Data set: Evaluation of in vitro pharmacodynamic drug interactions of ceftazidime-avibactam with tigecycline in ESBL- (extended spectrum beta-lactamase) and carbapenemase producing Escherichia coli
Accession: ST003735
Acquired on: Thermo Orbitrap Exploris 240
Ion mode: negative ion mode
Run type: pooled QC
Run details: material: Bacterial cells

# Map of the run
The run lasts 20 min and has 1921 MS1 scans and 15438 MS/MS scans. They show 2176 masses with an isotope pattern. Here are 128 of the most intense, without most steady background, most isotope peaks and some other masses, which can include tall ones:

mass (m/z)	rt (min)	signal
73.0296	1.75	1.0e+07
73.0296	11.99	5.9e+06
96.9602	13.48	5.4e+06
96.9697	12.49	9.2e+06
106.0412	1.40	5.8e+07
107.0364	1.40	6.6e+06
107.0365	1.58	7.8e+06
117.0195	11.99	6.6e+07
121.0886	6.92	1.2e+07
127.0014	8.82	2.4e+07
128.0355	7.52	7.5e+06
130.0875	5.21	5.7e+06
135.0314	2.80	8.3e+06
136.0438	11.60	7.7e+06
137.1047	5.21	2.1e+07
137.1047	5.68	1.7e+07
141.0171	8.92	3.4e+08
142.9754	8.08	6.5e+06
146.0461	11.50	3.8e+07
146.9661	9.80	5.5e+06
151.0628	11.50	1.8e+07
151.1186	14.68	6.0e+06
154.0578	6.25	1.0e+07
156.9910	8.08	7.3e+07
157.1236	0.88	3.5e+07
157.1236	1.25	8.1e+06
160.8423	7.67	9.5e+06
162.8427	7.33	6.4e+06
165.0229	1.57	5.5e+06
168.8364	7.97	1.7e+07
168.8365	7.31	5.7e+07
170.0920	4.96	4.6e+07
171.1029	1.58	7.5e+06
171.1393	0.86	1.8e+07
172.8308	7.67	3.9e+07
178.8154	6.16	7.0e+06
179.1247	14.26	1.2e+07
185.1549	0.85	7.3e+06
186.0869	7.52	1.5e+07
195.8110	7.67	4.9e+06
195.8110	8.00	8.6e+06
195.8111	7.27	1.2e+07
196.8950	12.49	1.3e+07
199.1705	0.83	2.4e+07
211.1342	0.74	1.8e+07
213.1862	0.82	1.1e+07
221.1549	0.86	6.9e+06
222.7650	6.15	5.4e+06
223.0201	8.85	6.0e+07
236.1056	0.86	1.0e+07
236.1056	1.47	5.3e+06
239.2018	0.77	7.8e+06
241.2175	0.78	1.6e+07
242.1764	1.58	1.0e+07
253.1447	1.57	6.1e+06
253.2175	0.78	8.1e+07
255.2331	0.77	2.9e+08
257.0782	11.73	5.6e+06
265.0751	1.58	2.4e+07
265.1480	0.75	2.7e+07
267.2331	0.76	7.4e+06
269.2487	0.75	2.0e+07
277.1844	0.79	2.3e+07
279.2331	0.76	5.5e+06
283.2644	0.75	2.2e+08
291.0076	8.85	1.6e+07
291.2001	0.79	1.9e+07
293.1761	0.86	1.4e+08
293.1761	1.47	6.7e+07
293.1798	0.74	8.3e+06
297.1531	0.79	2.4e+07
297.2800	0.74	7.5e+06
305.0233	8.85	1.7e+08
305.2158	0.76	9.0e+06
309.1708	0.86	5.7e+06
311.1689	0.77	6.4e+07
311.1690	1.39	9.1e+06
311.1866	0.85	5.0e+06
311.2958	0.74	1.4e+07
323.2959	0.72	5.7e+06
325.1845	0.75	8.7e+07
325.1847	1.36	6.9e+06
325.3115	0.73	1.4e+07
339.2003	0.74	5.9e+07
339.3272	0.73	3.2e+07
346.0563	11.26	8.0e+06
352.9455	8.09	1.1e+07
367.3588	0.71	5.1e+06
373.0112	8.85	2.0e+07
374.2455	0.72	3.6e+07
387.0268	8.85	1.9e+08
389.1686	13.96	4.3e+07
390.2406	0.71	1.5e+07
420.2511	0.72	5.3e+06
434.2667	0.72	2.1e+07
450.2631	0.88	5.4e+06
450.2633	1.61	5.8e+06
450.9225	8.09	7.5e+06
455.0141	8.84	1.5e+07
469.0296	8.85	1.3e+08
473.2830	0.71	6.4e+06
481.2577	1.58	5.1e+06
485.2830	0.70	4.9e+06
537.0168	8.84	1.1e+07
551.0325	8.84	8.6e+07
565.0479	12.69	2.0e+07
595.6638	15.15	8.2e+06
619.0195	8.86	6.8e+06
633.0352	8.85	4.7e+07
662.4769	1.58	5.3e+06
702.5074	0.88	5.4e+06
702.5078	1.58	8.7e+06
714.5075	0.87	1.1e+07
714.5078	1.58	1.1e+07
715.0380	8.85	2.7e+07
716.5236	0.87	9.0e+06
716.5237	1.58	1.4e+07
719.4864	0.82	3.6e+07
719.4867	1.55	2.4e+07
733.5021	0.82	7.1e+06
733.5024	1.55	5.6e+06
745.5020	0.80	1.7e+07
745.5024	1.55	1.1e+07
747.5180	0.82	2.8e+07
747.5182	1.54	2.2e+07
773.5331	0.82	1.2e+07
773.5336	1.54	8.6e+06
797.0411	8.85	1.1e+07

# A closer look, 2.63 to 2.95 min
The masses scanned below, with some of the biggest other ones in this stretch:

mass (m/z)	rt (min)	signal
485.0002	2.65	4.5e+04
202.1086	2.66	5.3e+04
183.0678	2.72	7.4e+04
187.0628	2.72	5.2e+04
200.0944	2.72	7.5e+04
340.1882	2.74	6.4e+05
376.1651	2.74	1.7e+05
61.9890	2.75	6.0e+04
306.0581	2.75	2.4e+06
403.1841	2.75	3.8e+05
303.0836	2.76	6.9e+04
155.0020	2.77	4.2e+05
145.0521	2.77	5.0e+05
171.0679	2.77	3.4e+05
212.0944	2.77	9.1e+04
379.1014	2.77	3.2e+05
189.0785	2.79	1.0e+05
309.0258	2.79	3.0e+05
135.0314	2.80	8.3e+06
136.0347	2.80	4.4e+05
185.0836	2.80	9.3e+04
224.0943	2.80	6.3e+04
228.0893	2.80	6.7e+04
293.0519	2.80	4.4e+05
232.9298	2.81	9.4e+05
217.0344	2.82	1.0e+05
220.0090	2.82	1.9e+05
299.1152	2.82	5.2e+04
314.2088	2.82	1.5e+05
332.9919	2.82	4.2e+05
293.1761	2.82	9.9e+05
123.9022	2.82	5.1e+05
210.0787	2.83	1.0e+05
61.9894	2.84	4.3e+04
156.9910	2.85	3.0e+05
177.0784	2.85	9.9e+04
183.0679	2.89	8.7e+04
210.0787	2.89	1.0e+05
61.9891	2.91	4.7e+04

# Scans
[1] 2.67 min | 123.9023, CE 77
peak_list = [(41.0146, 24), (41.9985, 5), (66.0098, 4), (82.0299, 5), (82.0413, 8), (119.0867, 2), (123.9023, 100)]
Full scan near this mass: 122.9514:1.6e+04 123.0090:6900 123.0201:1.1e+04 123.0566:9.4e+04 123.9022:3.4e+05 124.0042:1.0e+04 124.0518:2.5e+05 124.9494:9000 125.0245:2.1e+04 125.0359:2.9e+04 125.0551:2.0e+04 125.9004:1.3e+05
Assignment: Formula: undetermined. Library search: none.

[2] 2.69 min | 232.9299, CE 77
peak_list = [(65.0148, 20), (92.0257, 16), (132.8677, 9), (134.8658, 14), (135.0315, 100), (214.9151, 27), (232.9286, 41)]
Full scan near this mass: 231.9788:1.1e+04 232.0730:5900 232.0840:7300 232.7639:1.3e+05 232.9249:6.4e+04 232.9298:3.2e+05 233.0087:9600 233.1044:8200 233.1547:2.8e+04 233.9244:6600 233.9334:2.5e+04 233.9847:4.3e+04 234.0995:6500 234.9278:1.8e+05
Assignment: Formula: undetermined. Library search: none.

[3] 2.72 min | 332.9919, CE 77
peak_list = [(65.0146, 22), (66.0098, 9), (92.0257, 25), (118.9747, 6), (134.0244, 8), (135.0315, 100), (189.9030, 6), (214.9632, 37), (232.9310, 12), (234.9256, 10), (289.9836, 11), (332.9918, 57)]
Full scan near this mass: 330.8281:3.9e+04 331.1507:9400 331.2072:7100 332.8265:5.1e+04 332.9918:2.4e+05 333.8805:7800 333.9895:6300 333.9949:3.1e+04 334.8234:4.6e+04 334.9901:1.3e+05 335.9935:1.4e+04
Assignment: Formula: undetermined. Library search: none.

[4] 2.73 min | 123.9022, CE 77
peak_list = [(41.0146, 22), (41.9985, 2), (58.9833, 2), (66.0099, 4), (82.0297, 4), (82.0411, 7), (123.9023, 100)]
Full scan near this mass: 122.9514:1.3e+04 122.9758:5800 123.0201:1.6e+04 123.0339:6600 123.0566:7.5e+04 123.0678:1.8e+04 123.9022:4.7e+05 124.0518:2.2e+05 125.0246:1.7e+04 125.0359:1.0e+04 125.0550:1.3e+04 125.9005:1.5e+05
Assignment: Formula: undetermined. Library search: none.

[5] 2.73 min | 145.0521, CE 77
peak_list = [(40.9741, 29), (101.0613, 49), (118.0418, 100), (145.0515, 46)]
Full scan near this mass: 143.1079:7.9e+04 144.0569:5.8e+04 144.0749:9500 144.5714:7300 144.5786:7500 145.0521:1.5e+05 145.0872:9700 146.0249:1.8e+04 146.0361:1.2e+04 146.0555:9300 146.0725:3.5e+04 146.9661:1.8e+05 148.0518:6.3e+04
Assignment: C7H5N4-; most likely C7H6N4 as [M-H]-. No structure assigned. Estimated probability 0.89.
Peak formulas, by exact mass: 118.0418: C6H4N3- (loss of HCN); 145.0515: C7H5N4- precursor

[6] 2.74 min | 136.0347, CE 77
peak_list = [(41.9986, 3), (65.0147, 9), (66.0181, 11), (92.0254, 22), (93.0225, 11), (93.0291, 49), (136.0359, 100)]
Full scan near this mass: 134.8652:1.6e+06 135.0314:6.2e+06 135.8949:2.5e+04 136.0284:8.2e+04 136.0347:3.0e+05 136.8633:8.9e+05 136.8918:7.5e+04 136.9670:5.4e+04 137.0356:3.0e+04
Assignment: The ion is C5H3N4O-. What was isolated is the M+1 isotope of that ion.

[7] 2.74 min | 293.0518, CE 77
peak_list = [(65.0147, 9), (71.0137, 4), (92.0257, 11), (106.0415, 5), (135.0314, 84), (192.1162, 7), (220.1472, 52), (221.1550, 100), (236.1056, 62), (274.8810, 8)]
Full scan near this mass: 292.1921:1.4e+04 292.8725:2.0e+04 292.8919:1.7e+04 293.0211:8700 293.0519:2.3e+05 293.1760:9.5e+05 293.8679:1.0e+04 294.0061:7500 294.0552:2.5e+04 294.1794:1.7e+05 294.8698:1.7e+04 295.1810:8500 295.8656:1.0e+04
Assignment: Formula: undetermined. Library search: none. The spectrum may be mixed.

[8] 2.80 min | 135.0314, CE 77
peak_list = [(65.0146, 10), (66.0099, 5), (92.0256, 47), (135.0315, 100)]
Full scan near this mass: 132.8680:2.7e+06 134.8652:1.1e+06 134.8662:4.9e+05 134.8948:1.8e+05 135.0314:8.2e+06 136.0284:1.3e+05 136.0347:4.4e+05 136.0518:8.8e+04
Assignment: The ion is C5H3N4O-. Estimated probability 1.00. Likely class: Imidazopyrimidines.
Peak formulas, by exact mass: 65.0146: C3HN2- (loss of C2H2N2O); 92.0256: C4H2N3- (loss of HNCO); 135.0315: C5H3N4O- precursor

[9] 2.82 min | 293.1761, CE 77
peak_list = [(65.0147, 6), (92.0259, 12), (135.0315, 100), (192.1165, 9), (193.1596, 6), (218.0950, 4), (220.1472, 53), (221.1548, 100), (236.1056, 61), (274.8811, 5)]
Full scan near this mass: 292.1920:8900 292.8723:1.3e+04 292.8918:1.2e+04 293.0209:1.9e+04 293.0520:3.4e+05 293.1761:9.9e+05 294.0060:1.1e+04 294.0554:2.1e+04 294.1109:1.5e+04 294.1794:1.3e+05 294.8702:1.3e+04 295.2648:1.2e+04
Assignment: The ion is C17H25O4-. Estimated probability 1.00. Likely class: Prenol lipids.
Peak formulas, by exact mass: 92.0259: C6H4O-•; 193.1596: C13H21O-; 220.1472: C14H20O2-•; 221.1548: C14H21O2- (loss of C3H4O2); 236.1056: C13H16O4-•

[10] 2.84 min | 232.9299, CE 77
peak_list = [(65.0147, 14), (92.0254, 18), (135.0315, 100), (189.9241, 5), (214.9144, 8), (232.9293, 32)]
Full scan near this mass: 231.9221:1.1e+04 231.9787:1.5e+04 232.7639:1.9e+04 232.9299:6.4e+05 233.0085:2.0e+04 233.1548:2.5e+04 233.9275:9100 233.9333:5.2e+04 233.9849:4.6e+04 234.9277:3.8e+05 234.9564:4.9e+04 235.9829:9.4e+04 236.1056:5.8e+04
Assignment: Reads as inorganic or metal-containing ion. A better scan would help confirm this. Estimated probability 0.78.

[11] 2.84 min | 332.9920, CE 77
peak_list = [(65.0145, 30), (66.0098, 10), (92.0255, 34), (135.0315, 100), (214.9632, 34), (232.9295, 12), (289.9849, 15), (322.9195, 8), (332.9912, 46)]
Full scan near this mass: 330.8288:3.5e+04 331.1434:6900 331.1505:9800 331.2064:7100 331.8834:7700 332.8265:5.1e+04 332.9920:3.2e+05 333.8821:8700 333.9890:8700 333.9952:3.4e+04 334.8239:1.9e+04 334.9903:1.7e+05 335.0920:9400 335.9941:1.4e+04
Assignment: Formula: undetermined. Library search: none.

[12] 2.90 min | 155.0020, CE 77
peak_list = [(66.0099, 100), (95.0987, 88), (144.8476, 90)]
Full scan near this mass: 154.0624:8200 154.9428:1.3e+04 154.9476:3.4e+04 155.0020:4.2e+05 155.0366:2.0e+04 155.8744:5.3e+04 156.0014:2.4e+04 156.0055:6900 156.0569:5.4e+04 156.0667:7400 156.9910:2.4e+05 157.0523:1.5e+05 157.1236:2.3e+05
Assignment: Ion formula probably C3H7O5S-. This ion alone may not settle the call. Some main peaks are unassigned, so the spectrum may be mixed.

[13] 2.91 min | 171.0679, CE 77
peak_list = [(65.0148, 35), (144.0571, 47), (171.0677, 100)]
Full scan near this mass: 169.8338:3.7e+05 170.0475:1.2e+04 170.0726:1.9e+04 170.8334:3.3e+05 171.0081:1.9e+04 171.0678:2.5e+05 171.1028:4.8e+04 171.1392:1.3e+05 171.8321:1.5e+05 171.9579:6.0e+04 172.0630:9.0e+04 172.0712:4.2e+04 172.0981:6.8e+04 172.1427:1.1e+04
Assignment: C9H7N4-; most likely C9H8N4 as [M-H]-. No structure assigned. Estimated probability 0.85. The spectrum may be mixed.
Peak formulas, by exact mass: 65.0148: C3HN2-; 144.0571: C8H6N3- (loss of HCN); 171.0677: C9H7N4- precursor

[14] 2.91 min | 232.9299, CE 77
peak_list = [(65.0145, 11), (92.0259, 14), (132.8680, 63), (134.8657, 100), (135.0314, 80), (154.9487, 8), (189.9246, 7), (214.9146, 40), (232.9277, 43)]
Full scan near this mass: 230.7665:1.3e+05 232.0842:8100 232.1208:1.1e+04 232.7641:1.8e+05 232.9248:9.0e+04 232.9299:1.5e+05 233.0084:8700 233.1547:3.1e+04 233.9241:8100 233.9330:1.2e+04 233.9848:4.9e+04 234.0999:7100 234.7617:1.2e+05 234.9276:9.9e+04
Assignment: Reads as inorganic or metal-containing ion. Estimated probability 0.80. The spectrum may be mixed.

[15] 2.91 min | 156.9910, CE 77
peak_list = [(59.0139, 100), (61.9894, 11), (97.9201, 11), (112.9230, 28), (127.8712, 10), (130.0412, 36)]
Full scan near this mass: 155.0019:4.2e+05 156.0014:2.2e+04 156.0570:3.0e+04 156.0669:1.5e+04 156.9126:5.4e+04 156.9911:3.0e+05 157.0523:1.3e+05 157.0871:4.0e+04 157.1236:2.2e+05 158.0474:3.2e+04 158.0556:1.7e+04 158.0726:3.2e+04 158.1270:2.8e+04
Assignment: Losses from the precursor: H3PO4 to 59.0139. Formula: undetermined. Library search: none. The spectrum may be mixed.

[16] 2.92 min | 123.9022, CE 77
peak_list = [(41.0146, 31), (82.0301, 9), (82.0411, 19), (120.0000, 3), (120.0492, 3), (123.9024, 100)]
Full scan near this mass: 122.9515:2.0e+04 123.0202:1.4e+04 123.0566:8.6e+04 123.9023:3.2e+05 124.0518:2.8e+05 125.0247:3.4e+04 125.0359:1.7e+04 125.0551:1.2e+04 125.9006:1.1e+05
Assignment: Formula: undetermined. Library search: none.

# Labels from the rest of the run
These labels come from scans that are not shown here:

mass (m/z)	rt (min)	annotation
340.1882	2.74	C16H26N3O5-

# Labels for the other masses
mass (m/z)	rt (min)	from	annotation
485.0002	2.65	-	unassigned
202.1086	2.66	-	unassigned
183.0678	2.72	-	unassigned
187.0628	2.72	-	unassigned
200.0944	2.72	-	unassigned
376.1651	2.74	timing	probably [M+Cl]- of the molecule that gives 340.1882 (C16H27N3O5)
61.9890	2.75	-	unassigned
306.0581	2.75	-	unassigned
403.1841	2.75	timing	probably [M+NO3]- of the molecule that gives 340.1882 (C16H27N3O5)
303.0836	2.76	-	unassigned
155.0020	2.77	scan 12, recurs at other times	tentatively C3H7O5S- (the spectrum may be mixed) (perhaps background, or a peak's tail)
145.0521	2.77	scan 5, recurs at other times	probably C7H6N4 [M-H]- (perhaps background, or a peak's tail)
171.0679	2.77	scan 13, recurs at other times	probably C9H8N4 [M-H]- (the spectrum may be mixed) (perhaps background, or a peak's tail)
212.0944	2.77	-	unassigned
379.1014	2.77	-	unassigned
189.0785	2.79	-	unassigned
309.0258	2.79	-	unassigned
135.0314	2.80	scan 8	C5H3N4O-, which with 217.0344 and 293.0519 fits [M-H]- of C5H4N4O
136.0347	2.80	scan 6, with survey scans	probably an isotope peak of 135.0314
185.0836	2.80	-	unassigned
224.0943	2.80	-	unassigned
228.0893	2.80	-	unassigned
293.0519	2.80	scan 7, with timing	probably [2M+Na-2H]- of the molecule that gives 135.0314 (C5H4N4O)
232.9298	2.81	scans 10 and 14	probably an inorganic or metal-containing ion
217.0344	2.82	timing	probably [M-H+CH3COONa]- of the molecule that gives 135.0314 (C5H4N4O)
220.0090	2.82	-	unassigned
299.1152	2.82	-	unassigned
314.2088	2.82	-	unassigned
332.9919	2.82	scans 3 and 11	unassigned
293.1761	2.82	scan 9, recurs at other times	C17H25O4- (perhaps background, or a peak's tail)
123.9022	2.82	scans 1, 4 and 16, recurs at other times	unassigned (perhaps background, or a peak's tail)
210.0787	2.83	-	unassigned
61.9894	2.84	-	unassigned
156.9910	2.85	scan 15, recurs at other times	unassigned (perhaps background, or a peak's tail)
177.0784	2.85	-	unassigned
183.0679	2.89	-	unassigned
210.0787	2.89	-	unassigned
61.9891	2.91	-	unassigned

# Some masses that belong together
- At 2.74 min, 3 masses probably come from one molecule, C16H27N3O5: 340.1882 [M-H]-, 376.1651 [M+Cl]- and 403.1841 [M+NO3]-.
- At 2.80 min, 3 masses probably come from one molecule, C5H4N4O: 135.0314 [M-H]-, 217.0344 [M-H+CH3COONa]- and 293.0519 [2M+Na-2H]-.